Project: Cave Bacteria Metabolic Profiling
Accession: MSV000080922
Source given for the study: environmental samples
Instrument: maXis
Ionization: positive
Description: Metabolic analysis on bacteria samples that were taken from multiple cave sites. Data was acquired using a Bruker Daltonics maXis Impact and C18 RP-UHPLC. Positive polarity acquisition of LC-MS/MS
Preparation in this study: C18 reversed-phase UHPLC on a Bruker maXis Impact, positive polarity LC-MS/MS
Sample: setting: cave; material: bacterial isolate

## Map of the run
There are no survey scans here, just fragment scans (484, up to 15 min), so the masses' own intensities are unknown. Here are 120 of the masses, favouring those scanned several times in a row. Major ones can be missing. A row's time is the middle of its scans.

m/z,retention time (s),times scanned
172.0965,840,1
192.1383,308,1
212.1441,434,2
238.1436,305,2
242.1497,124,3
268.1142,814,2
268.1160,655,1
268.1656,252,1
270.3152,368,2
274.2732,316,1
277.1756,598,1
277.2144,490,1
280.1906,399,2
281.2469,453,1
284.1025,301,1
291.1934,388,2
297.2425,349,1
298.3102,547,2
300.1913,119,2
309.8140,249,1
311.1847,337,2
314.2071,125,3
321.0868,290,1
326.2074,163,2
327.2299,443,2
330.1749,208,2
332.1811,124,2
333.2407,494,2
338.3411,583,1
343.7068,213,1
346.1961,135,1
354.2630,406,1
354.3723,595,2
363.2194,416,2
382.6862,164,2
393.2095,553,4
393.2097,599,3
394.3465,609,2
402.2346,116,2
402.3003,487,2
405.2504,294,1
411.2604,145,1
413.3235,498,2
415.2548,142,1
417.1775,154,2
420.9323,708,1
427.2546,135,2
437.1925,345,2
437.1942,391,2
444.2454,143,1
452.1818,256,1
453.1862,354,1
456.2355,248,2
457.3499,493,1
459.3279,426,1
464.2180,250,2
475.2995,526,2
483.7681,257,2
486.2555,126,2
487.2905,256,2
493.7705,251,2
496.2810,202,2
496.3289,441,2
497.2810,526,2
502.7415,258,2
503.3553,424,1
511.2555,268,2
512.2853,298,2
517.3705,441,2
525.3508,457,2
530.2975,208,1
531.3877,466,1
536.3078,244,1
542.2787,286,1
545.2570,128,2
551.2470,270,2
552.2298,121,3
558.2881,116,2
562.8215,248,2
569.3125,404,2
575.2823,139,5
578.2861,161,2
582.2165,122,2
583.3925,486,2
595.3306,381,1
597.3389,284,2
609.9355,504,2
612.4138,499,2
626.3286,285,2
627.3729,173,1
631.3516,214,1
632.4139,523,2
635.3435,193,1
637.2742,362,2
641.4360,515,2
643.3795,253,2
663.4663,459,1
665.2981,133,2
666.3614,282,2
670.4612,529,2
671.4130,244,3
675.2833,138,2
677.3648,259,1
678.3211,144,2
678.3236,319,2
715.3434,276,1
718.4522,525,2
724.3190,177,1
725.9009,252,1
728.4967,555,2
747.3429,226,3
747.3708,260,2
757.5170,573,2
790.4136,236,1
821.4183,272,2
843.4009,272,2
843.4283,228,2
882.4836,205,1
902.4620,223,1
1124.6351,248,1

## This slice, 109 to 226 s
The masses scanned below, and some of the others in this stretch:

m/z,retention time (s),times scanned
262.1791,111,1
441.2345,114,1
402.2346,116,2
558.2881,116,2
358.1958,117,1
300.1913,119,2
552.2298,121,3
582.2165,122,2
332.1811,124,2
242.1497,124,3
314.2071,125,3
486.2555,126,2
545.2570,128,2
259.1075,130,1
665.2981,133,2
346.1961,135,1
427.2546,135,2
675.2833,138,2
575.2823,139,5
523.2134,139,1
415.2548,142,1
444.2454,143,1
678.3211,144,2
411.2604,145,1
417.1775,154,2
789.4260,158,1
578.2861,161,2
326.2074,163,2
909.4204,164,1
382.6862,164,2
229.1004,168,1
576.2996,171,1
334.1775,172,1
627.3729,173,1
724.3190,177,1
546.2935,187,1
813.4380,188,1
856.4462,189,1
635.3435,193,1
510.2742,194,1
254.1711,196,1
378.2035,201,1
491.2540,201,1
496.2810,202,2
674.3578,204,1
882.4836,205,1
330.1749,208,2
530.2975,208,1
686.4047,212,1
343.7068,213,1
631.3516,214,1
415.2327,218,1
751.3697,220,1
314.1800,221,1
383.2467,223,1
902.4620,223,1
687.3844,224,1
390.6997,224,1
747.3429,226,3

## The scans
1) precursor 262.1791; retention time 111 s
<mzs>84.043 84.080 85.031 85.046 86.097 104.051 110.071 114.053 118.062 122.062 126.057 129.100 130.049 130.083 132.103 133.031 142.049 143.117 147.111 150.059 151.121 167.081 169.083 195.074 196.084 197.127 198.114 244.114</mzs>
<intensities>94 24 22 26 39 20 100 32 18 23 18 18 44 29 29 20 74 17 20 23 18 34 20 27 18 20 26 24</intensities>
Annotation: Ion formula probably C16H24NO2+. This scan alone may not settle the call. Much of the strong signal is not assigned to this ion.

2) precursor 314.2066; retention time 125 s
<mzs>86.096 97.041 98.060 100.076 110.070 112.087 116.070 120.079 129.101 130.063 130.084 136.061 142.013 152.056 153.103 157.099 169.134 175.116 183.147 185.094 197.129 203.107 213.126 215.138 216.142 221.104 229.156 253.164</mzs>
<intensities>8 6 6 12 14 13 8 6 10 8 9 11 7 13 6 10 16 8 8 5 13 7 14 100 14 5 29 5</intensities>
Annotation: C15H28N3O4+; most likely C15H27N3O4 as [M+H]+. No structure assigned. This scan alone may not settle the call.
Annotated peaks:
229.156 C11H21N2O3+ (loss of C4H7NO)
215.138 C10H19N2O3+ (loss of C5H9NO)
203.107 C13H15O2+
197.129 C10H17N2O2+
185.094 C8H13N2O3+
169.134 C9H17N2O+
157.099 C7H13N2O2+
153.103 C8H13N2O+
142.013 C5H4NO4+
136.061 C4H10NO4+
129.101 C6H13N2O+
120.079 C8H10N+
116.070 C5H10NO2+
112.087 C5H10N3+
110.070 C5H8N3+
100.076 C5H10NO+
98.060 C5H8NO+
97.041 C4H5N2O+
86.096 C5H12N+

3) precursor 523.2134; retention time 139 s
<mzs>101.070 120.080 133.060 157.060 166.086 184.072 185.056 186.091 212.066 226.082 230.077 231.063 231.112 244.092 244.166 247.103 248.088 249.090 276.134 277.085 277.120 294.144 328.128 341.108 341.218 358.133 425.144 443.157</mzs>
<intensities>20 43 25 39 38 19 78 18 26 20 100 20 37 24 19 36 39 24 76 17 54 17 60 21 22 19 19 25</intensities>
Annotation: C22H31N6O9+; most likely C22H30N6O9 as [M+H]+. No structure assigned. This scan alone may not settle the call.
Ranked candidates for C22H30N6O9 [M+H]+:
NC(=O)CCC(NC(=O)C(CC(=O)O)NC(=O)C(N)CC(N)=O)C(=O)NC(Cc1ccccc1)C(=O)O (in silico) 16%
other 84%
Annotated peaks:
276.134 C14H18N3O3+
248.088 C8H14N3O6+
247.103 C8H15N4O5+
244.166 C11H22N3O3+
231.112 C13H15N2O2+
230.077 C8H12N3O5+
226.082 C9H12N3O4+
212.066 C8H10N3O4+
186.091 C12H12NO+
184.072 C7H10N3O3+
166.086 C9H12NO2+
157.060 C6H9N2O3+
120.080 C8H10N+

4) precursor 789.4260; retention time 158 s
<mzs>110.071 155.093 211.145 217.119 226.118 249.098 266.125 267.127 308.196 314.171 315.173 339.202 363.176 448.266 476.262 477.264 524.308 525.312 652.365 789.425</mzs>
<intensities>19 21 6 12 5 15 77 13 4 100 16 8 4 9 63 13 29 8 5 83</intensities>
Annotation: C36H57N10O10+; most likely C36H56N10O10 as [M+H]+. No structure assigned.
Ranked candidates for C36H56N10O10 [M+H]+:
CCC(C)C(NC(=O)C1CCCN1C(=O)C(CCC(N)=O)NC(=O)C(N)Cc1cnc[nH]1)C(=O)N1CCCC1C(=O)N1CCCC1C(=O)NC(C(=O)O)C(C)O (in silico) 8%
CC(C)CC(NC(=O)C1CCCN1C(=O)C(CCC(N)=O)NC(=O)C(N)Cc1cnc[nH]1)C(=O)N1CCCC1C(=O)N1CCCC1C(=O)NC(C(=O)O)C(C)O (in silico) 6%
other 86%
Annotated peaks:
789.425 C36H57N10O10+ precursor
211.145 C11H19N2O2+
155.093 C6H11N4O+
110.071 C5H8N3+

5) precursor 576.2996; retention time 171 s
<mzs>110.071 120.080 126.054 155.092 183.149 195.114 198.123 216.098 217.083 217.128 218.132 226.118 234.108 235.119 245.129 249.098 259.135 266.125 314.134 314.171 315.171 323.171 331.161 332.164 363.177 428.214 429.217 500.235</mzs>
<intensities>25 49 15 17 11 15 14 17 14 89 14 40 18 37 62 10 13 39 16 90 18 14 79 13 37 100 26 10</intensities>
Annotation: Not annotated.

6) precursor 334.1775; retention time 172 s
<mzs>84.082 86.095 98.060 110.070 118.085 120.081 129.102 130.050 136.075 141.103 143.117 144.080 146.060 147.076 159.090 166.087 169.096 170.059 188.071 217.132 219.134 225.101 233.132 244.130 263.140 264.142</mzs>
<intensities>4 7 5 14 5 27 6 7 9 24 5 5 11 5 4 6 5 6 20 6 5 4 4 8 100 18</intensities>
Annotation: [M+H]+ of C17H23N3O4; a weak lead is Ala-Pro-Phe, CC(N)C(=O)N1CCCC1C(=O)NC(Cc1ccccc1)C(=O)O or something close to it.
Annotated peaks:
263.140 C14H19N2O3+ (loss of C3H5NO)
244.130 C10H18N3O4+ (loss of C7H6)
225.101 C14H13N2O+
219.134 C9H19N2O4+
217.132 C13H17N2O+
188.071 C11H10NO2+
170.059 C11H8NO+
169.096 C8H13N2O2+
166.087 C9H12NO2+
147.076 C5H11N2O3+
146.060 C9H8NO+
144.080 C10H10N+
143.117 C7H15N2O+
141.103 C7H13N2O+
136.075 C8H10NO+
130.050 C5H8NO3+
129.102 C6H13N2O+
120.081 C8H10N+
118.085 C5H12NO2+
110.070 C5H8N3+
98.060 C5H8NO+
86.095 C5H12N+
84.082 C5H10N+

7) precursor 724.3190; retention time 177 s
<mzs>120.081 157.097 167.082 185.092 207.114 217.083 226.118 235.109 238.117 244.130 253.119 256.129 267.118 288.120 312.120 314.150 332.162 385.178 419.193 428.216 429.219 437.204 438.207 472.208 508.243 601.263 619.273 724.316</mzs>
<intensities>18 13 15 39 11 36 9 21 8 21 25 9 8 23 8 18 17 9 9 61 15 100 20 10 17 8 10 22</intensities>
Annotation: C31H46N7O13+; most likely C31H45N7O13 as [M+H]+. No structure assigned.
Ranked candidates for C31H45N7O13 [M+H]+:
CC(NC(=O)C(CCC(=O)O)NC(=O)C(N)CO)C(=O)N1CCCC1C(=O)NC(CO)C(=O)NC(Cc1ccccc1)C(=O)NC(CO)C(=O)O (in silico) 16%
CC(NC(=O)C(CO)NC(=O)C(N)CCC(=O)O)C(=O)N1CCCC1C(=O)NC(CO)C(=O)NC(Cc1ccccc1)C(=O)NC(CO)C(=O)O (in silico) 4%
other 80%
Annotated peaks:
724.316 C31H46N7O13+ precursor
619.273 C28H39N6O10+
314.150 C17H20N3O3+
235.109 C12H15N2O3+
226.118 C10H16N3O3+
207.114 C11H15N2O2+
185.092 C8H13N2O3+
167.082 C8H11N2O2+
157.097 C7H13N2O2+
120.081 C8H10N+

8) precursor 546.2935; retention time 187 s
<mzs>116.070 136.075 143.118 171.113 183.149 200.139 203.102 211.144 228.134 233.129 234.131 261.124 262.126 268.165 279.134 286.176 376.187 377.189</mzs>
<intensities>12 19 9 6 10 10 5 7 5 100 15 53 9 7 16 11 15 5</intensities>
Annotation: [M+H]+ of C27H39N5O7; a weak lead is CC(N)C(=O)NC(C(=O)N1CCCC1C(=O)NC(Cc1ccc(O)cc1)C(=O)N1CCCC1C(=O)O)C(C)C or something close to it.
Annotated peaks:
286.176 C13H24N3O4+
279.134 C14H19N2O4+
261.124 C14H17N2O3+
233.129 C13H17N2O2+
228.134 C10H18N3O3+
211.144 C11H19N2O2+
203.102 C8H15N2O4+
200.139 C9H18N3O2+
183.149 C10H19N2O+
171.113 C8H15N2O2+
143.118 C7H15N2O+
136.075 C8H10NO+
116.070 C5H10NO2+

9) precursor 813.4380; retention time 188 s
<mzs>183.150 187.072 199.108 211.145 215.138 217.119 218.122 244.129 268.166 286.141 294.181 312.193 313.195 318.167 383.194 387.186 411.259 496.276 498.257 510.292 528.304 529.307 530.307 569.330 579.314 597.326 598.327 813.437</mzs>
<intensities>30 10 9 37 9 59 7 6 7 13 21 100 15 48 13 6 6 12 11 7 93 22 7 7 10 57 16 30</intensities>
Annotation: C36H61N8O13+; most likely C36H60N8O13 as [M+H]+. No structure assigned.
Annotated peaks:
813.437 C36H61N8O13+ precursor
294.181 C15H24N3O3+
268.166 C13H22N3O3+
211.145 C11H19N2O2+
199.108 C9H15N2O3+
183.150 C10H19N2O+

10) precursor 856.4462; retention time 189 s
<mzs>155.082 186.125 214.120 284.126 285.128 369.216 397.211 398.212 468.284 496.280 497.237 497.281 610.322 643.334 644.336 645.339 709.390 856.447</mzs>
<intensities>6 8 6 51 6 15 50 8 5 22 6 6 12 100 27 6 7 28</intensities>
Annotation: C37H62N9O14+; most likely C37H61N9O14 as [M+H]+. No structure assigned. This scan alone may not settle the call.
Annotated peaks:
856.447 C37H62N9O14+ precursor
214.120 C9H16N3O3+
186.125 C8H16N3O2+
155.082 C7H11N2O2+

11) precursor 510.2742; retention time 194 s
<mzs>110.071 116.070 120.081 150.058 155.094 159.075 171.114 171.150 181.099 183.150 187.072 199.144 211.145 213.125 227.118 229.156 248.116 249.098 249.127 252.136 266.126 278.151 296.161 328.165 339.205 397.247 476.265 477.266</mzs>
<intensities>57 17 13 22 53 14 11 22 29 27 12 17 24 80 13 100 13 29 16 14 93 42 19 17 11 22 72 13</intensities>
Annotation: Fragments with one fitting formula: 116.070 C5H10NO2+.

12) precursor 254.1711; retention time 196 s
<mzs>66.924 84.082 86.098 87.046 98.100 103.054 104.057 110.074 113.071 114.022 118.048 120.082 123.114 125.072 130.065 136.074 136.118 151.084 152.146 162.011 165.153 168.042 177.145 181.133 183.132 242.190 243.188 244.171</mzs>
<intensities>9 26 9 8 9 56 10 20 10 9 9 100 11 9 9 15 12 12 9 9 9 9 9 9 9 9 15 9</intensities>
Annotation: Fragments with one fitting formula: 86.098 C5H12N+, 84.082 C5H10N+. Possible markers: 84.082 (lysine or pipecolate immonium).

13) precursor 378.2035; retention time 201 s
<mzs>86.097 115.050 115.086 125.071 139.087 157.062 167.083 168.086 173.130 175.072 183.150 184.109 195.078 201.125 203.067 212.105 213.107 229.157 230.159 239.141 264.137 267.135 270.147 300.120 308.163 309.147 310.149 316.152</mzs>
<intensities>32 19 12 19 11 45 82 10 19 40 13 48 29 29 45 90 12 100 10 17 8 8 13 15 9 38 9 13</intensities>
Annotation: Candidate ion formulas, none certain: C19H28N3O5+, score 0.09. Fragments with one fitting formula: 115.086 C5H11N2O+, 86.097 C5H12N+. Possible markers: 86.097 (leucine or isoleucine immonium).

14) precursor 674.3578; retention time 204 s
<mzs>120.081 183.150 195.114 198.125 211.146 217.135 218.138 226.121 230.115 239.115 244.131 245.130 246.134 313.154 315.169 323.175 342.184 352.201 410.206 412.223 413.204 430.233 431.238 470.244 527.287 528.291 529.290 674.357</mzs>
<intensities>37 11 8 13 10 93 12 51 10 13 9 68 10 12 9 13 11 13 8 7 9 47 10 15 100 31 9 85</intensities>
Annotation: [M+H]+ of C32H47N7O9; probably CC(C)C(NC(=O)C(CO)NC(=O)C(CCC(N)=O)NC(=O)C1CCCN1C(=O)C1CCCN1C(=O)C(N)Cc1ccccc1)C(=O)O or a near isomer.
Annotated peaks:
674.357 C32H48N7O9+ precursor
217.135 C13H17N2O+
198.125 C9H16N3O2+
195.114 C10H15N2O2+
183.150 C10H19N2O+
120.081 C8H10N+

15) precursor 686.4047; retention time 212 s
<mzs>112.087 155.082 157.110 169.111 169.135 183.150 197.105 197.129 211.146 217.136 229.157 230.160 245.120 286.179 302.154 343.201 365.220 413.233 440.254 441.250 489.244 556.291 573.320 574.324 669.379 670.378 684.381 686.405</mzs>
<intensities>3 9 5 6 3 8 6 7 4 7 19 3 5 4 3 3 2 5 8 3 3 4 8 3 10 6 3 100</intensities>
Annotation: [M+H]+ of C33H51N9O7; a weak lead is CCC(C)C(NC(=O)C1CCCN1C(=O)C(Cc1ccccc1)NC(=O)C1CCCN1C(=O)CNC(=O)C(N)CCCNC(=N)N)C(=O)O or something close to it. This scan alone may not settle the call.
Annotated peaks:
686.405 C33H52N9O7+ precursor
669.379 C33H49N8O7+ (loss of NH3)
489.244 C23H33N6O6+
217.136 C13H17N2O+
197.129 C10H17N2O2+
183.150 C10H19N2O+
169.135 C9H17N2O+
157.110 C6H13N4O+
155.082 C7H11N2O2+
112.087 C5H10N3+

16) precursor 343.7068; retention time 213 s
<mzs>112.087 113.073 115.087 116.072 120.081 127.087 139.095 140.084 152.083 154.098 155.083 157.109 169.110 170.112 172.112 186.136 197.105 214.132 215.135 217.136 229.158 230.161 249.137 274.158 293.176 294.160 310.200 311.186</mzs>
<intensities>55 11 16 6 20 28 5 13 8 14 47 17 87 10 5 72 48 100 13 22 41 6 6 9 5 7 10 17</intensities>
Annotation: Fragments with one fitting formula: 116.072 C5H10NO2+, 115.087 C5H11N2O+, 113.073 C5H9N2O+.

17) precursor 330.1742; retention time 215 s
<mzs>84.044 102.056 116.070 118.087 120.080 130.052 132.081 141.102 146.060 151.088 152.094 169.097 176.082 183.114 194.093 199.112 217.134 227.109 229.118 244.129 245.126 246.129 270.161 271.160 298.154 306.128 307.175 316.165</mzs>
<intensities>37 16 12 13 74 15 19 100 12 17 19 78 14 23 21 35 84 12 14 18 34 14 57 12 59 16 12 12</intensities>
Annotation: Fragments with one fitting formula: 118.087 C5H12NO2+, 116.070 C5H10NO2+, 102.056 C4H8NO2+.

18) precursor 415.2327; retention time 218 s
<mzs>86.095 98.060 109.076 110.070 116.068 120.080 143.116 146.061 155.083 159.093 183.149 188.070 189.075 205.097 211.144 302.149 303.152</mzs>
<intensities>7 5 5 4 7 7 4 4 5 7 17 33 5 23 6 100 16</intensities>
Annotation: [M+H]+ of C22H30N4O4; a weak lead is CC(C)CC(N)C(=O)N1CCCC1C(=O)NC(Cc1c[nH]c2ccccc12)C(=O)O or something close to it.
Ranked candidates for C22H30N4O4 [M+H]+:
CC(C)CC(N)C(=O)N1CCCC1C(=O)NC(Cc1c[nH]c2ccccc12)C(=O)O 16%
other 84%
Annotated peaks:
302.149 C16H20N3O3+
211.144 C11H19N2O2+
205.097 C11H13N2O2+
188.070 C11H10NO2+
183.149 C10H19N2O+
159.093 C10H11N2+
155.083 C7H11N2O2+
146.061 C9H8NO+
143.116 C7H15N2O+
120.080 C8H10N+
110.070 C5H8N3+
109.076 C6H9N2+
98.060 C5H8NO+
86.095 C5H12N+

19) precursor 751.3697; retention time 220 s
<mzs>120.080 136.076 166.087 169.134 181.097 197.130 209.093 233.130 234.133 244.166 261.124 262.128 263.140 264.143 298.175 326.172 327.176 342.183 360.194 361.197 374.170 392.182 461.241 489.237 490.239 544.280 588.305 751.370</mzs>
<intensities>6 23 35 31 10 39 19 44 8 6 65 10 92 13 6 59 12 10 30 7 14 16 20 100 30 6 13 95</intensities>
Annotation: [M+H]+ of C38H50N6O10; probably CC(C)C(NC(=O)C1CCCN1C(=O)C(N)Cc1ccc(O)cc1)C(=O)NC(CCC(=O)O)C(=O)N1CCCC1C(=O)NC(Cc1ccccc1)C(=O)O or a near isomer.
Annotated peaks:
751.370 C38H51N6O10+ precursor
244.166 C11H22N3O3+
233.130 C13H17N2O2+
209.093 C10H13N2O3+
197.130 C10H17N2O2+
181.097 C9H13N2O2+
169.134 C9H17N2O+
166.087 C9H12NO2+
136.076 C8H10NO+
120.080 C8H10N+

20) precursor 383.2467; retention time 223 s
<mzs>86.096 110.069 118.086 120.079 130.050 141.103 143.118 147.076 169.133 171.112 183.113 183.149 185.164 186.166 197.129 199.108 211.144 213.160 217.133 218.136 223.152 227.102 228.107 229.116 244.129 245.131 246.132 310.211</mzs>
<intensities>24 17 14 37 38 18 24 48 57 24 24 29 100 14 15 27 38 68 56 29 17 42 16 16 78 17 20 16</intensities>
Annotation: Fragments with one fitting formula: 118.086 C5H12NO2+, 86.096 C5H12N+. Possible markers: 86.096 (leucine or isoleucine immonium).

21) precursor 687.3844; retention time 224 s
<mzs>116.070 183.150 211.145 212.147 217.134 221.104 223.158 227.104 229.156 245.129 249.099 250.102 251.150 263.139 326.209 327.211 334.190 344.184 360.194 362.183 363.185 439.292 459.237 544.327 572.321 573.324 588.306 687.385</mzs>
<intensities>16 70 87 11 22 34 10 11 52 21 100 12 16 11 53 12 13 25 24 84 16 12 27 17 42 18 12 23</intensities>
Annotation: C33H51N8O8+; most likely C33H50N8O8 as [M+H]+. No structure assigned. This scan alone may not settle the call.
Annotated peaks:
687.385 C33H51N8O8+ precursor
588.306 C29H42N5O8+ (loss of C4H9N3)
229.156 C11H21N2O3+
217.134 C13H17N2O+
211.145 C11H19N2O2+
183.150 C10H19N2O+
116.070 C5H10NO2+

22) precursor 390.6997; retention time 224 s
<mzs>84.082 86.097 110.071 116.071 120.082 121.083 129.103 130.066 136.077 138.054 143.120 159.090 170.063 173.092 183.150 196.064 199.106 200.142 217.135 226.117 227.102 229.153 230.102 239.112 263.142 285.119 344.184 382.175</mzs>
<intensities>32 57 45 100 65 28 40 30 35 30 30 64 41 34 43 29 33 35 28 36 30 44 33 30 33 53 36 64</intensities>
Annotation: Fragments with one fitting formula: 143.120 C7H15N2O+, 116.071 C5H10NO2+, 86.097 C5H12N+, 84.082 C5H10N+. Possible markers: 86.097 (leucine or isoleucine immonium), 84.082 (lysine or pipecolate immonium).

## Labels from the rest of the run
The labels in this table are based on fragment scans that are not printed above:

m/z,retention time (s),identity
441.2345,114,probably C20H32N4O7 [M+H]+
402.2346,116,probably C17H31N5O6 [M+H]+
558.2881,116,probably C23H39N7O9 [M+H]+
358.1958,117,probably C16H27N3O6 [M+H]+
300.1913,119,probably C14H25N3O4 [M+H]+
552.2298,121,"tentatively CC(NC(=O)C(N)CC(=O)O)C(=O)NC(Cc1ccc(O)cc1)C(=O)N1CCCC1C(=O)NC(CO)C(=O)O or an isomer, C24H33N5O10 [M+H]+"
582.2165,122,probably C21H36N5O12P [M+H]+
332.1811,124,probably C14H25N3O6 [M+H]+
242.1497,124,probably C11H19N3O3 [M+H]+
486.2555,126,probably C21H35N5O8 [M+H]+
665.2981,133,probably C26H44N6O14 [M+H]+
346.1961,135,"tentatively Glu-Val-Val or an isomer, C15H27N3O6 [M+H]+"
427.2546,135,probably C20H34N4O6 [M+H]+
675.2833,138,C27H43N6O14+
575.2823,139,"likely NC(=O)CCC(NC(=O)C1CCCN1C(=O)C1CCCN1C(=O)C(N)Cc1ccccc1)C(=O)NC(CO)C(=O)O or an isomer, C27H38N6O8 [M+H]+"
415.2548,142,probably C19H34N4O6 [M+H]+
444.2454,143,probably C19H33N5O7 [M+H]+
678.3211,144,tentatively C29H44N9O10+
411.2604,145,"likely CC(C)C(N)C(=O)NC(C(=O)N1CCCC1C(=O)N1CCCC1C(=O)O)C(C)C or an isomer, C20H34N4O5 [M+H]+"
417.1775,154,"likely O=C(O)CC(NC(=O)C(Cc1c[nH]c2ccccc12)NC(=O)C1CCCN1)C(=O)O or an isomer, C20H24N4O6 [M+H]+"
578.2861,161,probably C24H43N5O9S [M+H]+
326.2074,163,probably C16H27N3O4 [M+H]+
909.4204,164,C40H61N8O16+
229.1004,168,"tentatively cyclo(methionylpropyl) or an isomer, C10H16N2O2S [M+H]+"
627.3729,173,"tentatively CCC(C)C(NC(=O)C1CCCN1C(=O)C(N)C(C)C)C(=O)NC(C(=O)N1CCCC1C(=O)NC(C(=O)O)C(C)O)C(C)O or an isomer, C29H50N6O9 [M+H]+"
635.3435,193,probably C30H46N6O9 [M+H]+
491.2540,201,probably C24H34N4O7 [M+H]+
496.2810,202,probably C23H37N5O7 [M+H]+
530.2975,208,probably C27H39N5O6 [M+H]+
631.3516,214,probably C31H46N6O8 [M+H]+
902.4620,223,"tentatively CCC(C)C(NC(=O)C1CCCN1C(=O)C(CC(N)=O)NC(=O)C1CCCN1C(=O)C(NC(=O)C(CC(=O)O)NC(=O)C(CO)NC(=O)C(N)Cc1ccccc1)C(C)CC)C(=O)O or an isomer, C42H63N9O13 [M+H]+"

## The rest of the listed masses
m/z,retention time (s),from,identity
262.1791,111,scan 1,tentatively C16H24NO2+ (the spectrum may be mixed)
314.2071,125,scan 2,probably C15H27N3O4 [M+H]+
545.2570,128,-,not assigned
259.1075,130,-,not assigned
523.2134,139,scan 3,probably C22H30N6O9 [M+H]+
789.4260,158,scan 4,probably C36H56N10O10 [M+H]+
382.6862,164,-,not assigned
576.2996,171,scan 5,not assigned
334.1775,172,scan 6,"tentatively Ala-Pro-Phe or an isomer, C17H23N3O4 [M+H]+"
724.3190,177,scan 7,probably C31H45N7O13 [M+H]+
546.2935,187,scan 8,"tentatively CC(N)C(=O)NC(C(=O)N1CCCC1C(=O)NC(Cc1ccc(O)cc1)C(=O)N1CCCC1C(=O)O)C(C)C or an isomer, C27H39N5O7 [M+H]+"
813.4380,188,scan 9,probably C36H60N8O13 [M+H]+
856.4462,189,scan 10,probably C37H61N9O14 [M+H]+
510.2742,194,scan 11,not assigned
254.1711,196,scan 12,not assigned
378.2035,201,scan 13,not assigned
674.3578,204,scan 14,"likely CC(C)C(NC(=O)C(CO)NC(=O)C(CCC(N)=O)NC(=O)C1CCCN1C(=O)C1CCCN1C(=O)C(N)Cc1ccccc1)C(=O)O or an isomer, C32H47N7O9 [M+H]+"
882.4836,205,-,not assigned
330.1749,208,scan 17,not assigned
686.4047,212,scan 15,"tentatively CCC(C)C(NC(=O)C1CCCN1C(=O)C(Cc1ccccc1)NC(=O)C1CCCN1C(=O)CNC(=O)C(N)CCCNC(=N)N)C(=O)O or an isomer, C33H51N9O7 [M+H]+"
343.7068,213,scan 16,not assigned
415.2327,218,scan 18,"tentatively CC(C)CC(N)C(=O)N1CCCC1C(=O)NC(Cc1c[nH]c2ccccc12)C(=O)O or an isomer, C22H30N4O4 [M+H]+"
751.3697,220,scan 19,"likely CC(C)C(NC(=O)C1CCCN1C(=O)C(N)Cc1ccc(O)cc1)C(=O)NC(CCC(=O)O)C(=O)N1CCCC1C(=O)NC(Cc1ccccc1)C(=O)O or an isomer, C38H50N6O10 [M+H]+"
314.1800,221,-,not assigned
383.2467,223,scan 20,not assigned
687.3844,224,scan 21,probably C33H50N8O8 [M+H]+
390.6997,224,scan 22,not assigned
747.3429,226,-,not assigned